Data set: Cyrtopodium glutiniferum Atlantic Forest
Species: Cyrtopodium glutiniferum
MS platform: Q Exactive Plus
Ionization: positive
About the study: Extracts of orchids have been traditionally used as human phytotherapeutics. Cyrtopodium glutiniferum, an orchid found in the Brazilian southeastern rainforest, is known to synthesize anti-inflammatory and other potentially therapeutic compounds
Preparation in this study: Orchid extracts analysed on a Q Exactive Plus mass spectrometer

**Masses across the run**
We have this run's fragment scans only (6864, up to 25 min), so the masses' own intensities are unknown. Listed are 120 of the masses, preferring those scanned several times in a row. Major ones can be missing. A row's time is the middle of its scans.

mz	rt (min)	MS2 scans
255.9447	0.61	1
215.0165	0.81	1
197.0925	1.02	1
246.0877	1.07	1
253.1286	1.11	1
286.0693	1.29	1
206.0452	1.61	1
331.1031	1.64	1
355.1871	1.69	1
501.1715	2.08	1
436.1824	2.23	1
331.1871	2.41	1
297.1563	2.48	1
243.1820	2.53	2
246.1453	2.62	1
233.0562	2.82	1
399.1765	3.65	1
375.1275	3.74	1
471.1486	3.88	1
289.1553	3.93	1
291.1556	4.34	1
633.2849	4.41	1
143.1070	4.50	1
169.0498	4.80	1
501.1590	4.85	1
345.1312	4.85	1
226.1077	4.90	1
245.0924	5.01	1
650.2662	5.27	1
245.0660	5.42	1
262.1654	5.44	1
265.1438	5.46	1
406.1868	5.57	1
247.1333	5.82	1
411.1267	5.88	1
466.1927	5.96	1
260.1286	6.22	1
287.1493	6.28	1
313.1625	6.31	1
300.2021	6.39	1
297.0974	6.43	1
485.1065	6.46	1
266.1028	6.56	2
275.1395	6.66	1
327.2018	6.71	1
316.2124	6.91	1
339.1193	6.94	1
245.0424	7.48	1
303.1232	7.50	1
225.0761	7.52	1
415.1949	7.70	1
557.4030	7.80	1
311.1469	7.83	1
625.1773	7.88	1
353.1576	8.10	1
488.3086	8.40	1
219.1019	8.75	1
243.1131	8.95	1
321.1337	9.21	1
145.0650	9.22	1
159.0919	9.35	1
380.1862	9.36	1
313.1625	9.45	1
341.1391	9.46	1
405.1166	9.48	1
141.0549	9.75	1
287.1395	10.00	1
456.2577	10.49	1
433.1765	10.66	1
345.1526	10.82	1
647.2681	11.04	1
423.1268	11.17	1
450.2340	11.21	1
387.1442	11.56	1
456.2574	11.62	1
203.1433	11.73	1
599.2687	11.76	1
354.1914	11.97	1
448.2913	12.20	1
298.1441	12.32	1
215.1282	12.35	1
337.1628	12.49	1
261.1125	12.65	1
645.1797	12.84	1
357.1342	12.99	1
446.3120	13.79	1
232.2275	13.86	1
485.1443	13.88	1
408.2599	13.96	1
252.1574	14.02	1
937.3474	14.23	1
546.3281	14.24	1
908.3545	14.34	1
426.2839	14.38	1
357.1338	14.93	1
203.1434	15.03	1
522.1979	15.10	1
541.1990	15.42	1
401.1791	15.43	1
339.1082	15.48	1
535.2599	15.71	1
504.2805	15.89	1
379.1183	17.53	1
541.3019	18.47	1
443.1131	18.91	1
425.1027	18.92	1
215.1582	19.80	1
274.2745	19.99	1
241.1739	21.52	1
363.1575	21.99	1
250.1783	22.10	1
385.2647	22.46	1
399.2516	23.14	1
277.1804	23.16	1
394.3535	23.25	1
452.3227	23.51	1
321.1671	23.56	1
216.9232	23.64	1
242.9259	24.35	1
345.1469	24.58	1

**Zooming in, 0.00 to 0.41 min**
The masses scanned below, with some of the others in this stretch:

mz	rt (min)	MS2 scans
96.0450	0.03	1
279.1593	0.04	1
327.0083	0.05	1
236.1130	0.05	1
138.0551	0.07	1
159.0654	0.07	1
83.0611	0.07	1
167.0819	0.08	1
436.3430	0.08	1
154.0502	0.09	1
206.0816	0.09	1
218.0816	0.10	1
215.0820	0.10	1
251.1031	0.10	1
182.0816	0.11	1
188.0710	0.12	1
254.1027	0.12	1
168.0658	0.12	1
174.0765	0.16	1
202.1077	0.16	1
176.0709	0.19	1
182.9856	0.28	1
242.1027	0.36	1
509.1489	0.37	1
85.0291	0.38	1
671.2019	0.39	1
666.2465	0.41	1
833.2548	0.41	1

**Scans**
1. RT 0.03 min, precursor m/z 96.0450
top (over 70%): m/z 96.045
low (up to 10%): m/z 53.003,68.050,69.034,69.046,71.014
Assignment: Tentative composition C5H6NO+.
Assigned peaks:
53.003: C3HO+ (loss of C2H5N)
68.050: C4H6N+ (loss of CO)
69.034: C4H5O+ (loss of HCN)
96.045: C5H6NO+ (precursor)

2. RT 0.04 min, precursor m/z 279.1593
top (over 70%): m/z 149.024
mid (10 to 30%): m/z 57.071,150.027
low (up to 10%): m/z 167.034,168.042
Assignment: Ion C16H23O4+, likely [M+H]+ of C16H22O4; structure open.
Assigned peaks:
57.071: C4H9+
149.024: C8H5O3+
167.034: C8H7O4+

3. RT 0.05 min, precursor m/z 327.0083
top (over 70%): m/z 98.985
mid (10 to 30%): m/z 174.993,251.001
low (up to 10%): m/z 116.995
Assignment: Tentative composition C9H19Cl3O4P+. The call may need more than this one scan.

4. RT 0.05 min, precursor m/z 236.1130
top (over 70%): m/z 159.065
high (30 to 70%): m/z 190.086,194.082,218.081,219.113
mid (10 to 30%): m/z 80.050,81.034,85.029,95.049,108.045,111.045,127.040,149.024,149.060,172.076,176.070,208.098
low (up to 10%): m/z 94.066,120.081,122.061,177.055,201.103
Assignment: Tentatively triacetin, CC(=O)OCC(COC(C)=O)OC(C)=O (C9H14O6, [M+NH4]+).

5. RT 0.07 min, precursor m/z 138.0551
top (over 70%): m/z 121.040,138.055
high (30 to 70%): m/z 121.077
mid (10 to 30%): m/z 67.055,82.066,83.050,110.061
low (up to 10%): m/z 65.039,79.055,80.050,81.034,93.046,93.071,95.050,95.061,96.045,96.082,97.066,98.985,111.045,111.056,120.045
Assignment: Tentative composition C7H8NO2+.

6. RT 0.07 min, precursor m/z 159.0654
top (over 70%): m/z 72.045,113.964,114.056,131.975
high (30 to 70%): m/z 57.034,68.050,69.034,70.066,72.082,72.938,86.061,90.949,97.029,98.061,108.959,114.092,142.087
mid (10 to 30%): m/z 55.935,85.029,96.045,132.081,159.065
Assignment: Small ions: 114.056 C5H8NO2+, 98.061 C5H8NO+, 97.029 C5H5O2+, 96.045 C5H6NO+, 86.061 C4H8NO+, 85.029 C4H5O2+. Formula: undetermined. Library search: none.

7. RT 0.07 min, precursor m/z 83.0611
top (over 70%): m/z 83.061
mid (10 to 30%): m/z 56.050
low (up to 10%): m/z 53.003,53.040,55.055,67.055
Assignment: Ion C4H7N2+, likely [M+H]+ of C4H6N2; structure open.
Assigned peaks:
56.050: C3H6N+ (loss of HCN)
83.061: C4H7N2+ (precursor)
Candidates for C4H6N2 [M+H]+, with the chance of each:
Fomepizole, Cc1cn[nH]c1: 12%
4-methylimidazole, Cc1cnc[nH]1: 6%
1-Methylimidazole, Cn1ccnc1: 5%
2-Methylimidazole, Cc1ncc[nH]1: 4%
other: 73%

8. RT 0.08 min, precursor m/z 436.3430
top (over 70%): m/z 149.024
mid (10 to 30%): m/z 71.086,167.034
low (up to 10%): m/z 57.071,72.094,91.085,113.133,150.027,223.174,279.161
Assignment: Ion C26H46NO4+, likely [M+NH4]+ of C26H42O4; structure open. Likely class: Benzene and substituted derivatives.
Assigned peaks:
71.086: C5H11+
113.133: C8H17+
149.024: C8H5O3+
167.034: C8H7O4+
279.161: C16H23O4+
Candidates for C26H42O4 [M+NH4]+, with the chance of each:
Dinonyl phthalate, CCCCCCCCCOC(=O)c1ccccc1C(=O)OCCCCCCCCC: 11%
Octyl decyl phthalate, CCCCCCCCCCOC(=O)c1ccccc1C(=O)OCCCCCCCC: 5%
1-O-heptyl 2-O-undecyl benzene-1,2-dicarboxylate, CCCCCCCCCCCOC(=O)c1ccccc1C(=O)OCCCCCCC: 4%
bis(2-ethylheptyl) benzene-1,2-dicarboxylate, CCCCCC(CC)COC(=O)c1ccccc1C(=O)OCC(CC)CCCCC: 3%
other: 77%

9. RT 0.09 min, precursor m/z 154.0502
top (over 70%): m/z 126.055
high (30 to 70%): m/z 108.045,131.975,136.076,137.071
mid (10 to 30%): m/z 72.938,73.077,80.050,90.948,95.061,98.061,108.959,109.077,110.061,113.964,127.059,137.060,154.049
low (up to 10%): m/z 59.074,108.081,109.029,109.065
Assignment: Ion C7H8NO3+, likely [M+H]+ of C7H7NO3; structure open.

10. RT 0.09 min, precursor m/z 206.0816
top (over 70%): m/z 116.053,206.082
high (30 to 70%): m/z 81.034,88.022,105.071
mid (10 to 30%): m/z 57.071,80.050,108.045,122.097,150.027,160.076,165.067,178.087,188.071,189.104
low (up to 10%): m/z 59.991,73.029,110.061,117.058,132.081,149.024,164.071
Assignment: Composition C11H12NO3+; not identified further.

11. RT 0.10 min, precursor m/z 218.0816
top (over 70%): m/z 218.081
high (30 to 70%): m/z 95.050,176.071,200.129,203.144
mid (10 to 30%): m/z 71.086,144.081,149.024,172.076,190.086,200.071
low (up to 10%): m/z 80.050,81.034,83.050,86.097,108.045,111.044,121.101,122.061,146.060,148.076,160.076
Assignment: Tentative composition C12H12NO3+.
Assigned peaks:
80.050: C5H6N+
81.034: C5H5O+
83.050: C5H7O+
95.050: C6H7O+
108.045: C6H6NO+
111.044: C6H7O2+
122.061: C7H8NO+ (loss of C5H4O2)
144.081: C10H10N+ (loss of C2H2O3)
146.060: C9H8NO+ (loss of C3H4O2)
148.076: C9H10NO+ (loss of C3H2O2)
149.024: C8H5O3+ (loss of C4H7N)
160.076: C10H10NO+ (loss of C2H2O2)
172.076: C11H10NO+ (loss of CH2O2)
176.071: C10H10NO2+ (loss of C2H2O)
200.071: C12H10NO2+ (loss of H2O)
218.081: C12H12NO3+ (precursor)

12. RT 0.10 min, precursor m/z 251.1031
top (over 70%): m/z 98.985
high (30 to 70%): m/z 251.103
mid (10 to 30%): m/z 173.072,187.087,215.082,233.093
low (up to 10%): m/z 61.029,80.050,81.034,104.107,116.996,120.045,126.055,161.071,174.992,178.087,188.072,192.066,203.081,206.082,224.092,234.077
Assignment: Tentative composition C12H15N2O4+. Some main peaks are unassigned, so the spectrum may be mixed.

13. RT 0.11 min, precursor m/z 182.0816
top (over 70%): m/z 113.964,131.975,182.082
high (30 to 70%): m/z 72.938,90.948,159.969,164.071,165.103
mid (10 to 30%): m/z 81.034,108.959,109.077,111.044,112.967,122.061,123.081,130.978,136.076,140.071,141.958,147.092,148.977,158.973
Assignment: Tentative composition C9H12NO3+. Some main peaks are unassigned, so the spectrum may be mixed.

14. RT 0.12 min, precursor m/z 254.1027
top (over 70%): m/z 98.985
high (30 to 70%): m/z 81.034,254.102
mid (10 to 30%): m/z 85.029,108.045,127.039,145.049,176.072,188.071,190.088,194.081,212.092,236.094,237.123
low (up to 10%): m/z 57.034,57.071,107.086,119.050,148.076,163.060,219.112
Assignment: Neutral losses: H2O to 236.094, C2H2O to 212.092, C2H4O2 to 194.081, CH2O2 + H2O to 190.088. Small ions: 127.039 C6H7O3+, 119.050 C8H7O+, 108.045 C6H6NO+, 107.086 C8H11+, 85.029 C4H5O2+, 81.034 C5H5O+. Formula: undetermined. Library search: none.

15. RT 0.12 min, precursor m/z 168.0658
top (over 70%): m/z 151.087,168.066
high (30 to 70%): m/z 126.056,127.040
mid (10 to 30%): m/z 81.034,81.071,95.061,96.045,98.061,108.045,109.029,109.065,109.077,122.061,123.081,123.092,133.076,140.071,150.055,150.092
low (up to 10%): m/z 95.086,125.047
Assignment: Composition C8H10NO3+; not identified further.
Assigned peaks:
81.034: C5H5O+ (loss of C3H5NO2)
81.071: C6H9+ (loss of C2HNO3)
96.045: C5H6NO+ (loss of C3H4O2)
98.061: C5H8NO+ (loss of C3H2O2)
108.045: C6H6NO+ (loss of C2H4O2)
109.029: C6H5O2+ (loss of C2H5NO)
109.065: C7H9O+ (loss of CHNO2)
122.061: C7H8NO+ (loss of CH2O2)
125.047: C6H7NO2+•
126.056: C6H8NO2+ (loss of C2H2O)
127.040: C6H7O3+ (loss of C2H3N)
140.071: C7H10NO2+ (loss of CO)
150.055: C8H8NO2+ (loss of H2O)
168.066: C8H10NO3+ (precursor)

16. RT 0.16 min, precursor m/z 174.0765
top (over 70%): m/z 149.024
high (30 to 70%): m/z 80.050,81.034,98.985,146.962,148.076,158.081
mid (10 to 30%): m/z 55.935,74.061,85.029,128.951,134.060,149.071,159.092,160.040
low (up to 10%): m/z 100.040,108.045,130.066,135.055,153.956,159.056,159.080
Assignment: Composition C7H12NO4+; not identified further. A better scan would help confirm this. Some main peaks are unassigned, so the spectrum may be mixed.

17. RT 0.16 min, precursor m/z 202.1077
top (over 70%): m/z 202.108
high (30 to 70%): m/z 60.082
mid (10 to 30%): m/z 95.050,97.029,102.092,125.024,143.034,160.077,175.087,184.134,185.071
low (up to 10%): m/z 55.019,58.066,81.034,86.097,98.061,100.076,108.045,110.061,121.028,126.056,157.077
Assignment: Tentative composition C9H16NO4+.
Assigned peaks:
55.019: C3H3O+
58.066: C3H8N+
60.082: C3H10N+
81.034: C5H5O+
86.097: C5H12N+
95.050: C6H7O+
97.029: C5H5O2+
98.061: C5H8NO+
100.076: C5H10NO+
102.092: C5H12NO+
108.045: C6H6NO+
110.061: C6H8NO+ (loss of C3H8O3)
121.028: C7H5O2+
125.024: C6H5O3+
126.056: C6H8NO2+ (loss of C3H8O2)
143.034: C6H7O4+ (loss of C3H9N)
202.108: C9H16NO4+ (precursor)

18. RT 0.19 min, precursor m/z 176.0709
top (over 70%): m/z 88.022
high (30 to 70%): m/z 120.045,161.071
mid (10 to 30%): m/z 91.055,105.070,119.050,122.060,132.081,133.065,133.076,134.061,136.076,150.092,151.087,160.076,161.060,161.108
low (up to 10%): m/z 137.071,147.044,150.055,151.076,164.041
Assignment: Ion C10H10NO2+, likely [M+H]+ of C10H9NO2; structure open. Some main peaks are unassigned, so the spectrum may be mixed.

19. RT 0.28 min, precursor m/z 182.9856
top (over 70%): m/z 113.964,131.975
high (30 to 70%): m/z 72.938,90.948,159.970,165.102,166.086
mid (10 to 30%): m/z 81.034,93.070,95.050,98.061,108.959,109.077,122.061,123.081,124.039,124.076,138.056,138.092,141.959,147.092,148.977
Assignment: Formula: undetermined. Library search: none.

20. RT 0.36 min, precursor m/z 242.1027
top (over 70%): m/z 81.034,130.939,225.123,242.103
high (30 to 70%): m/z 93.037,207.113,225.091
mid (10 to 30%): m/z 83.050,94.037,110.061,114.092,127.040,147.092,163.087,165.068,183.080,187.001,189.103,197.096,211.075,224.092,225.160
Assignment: [M+H]+ of C11H15NO5; a weak lead is O=C(O)CCCC(NCc1ccco1)C(=O)O or something close to it. Some main peaks are unassigned, so the spectrum may be mixed.

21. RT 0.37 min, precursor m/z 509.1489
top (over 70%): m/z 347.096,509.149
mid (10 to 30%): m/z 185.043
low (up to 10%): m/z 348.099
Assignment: Ion C18H30NaO15+, likely [M+Na]+ of C18H30O15; structure open.
Assigned peaks:
185.043: C6H10NaO5+
347.096: C12H20NaO10+
509.149: C18H30NaO15+ (precursor)

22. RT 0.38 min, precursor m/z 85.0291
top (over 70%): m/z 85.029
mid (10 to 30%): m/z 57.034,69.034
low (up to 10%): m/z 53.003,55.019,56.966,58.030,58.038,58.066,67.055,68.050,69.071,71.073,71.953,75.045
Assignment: Tentative composition C4H5O2+.

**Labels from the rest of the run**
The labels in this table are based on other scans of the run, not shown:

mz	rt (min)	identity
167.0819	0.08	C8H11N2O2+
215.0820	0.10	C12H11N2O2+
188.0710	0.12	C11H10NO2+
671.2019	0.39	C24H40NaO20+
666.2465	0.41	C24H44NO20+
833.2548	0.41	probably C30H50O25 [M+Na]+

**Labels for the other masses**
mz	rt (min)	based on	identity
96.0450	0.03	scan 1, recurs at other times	tentatively C5H6NO+ (perhaps background, or a peak's tail)
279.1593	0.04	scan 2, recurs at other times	probably C16H22O4 [M+H]+ (perhaps background, or a peak's tail)
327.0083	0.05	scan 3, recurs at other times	tentatively C9H19Cl3O4P+ (perhaps background, or a peak's tail)
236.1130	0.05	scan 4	tentatively triacetin, C9H14O6 [M+NH4]+
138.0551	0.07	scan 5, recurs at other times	tentatively C7H8NO2+ (perhaps background, or a peak's tail)
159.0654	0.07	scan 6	unassigned
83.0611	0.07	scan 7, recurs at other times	probably C4H6N2 [M+H]+ (perhaps background, or a peak's tail)
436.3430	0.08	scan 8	probably C26H42O4 [M+NH4]+
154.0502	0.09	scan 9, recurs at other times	probably C7H7NO3 [M+H]+ (perhaps background, or a peak's tail)
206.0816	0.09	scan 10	probably C11H12NO3+
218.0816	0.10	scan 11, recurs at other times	tentatively C12H12NO3+ (perhaps background, or a peak's tail)
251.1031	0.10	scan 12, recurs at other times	tentatively C12H15N2O4+ (the spectrum may be mixed) (perhaps background, or a peak's tail)
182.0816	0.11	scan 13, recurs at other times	tentatively C9H12NO3+ (the spectrum may be mixed) (perhaps background, or a peak's tail)
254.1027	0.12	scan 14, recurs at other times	unassigned (perhaps background, or a peak's tail)
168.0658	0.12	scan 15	C8H10NO3+
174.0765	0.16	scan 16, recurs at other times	probably C7H12NO4+ (the spectrum may be mixed) (perhaps background, or a peak's tail)
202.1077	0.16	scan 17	tentatively C9H16NO4+
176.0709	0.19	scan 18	probably C10H9NO2 [M+H]+ (the spectrum may be mixed)
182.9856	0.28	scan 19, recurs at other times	unassigned (perhaps background, or a peak's tail)
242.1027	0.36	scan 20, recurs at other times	tentatively O=C(O)CCCC(NCc1ccco1)C(=O)O or an isomer, C11H15NO5 [M+H]+ (the spectrum may be mixed) (perhaps background, or a peak's tail)
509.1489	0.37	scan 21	probably C18H30O15 [M+Na]+
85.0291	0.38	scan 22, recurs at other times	tentatively C4H5O2+ (perhaps background, or a peak's tail)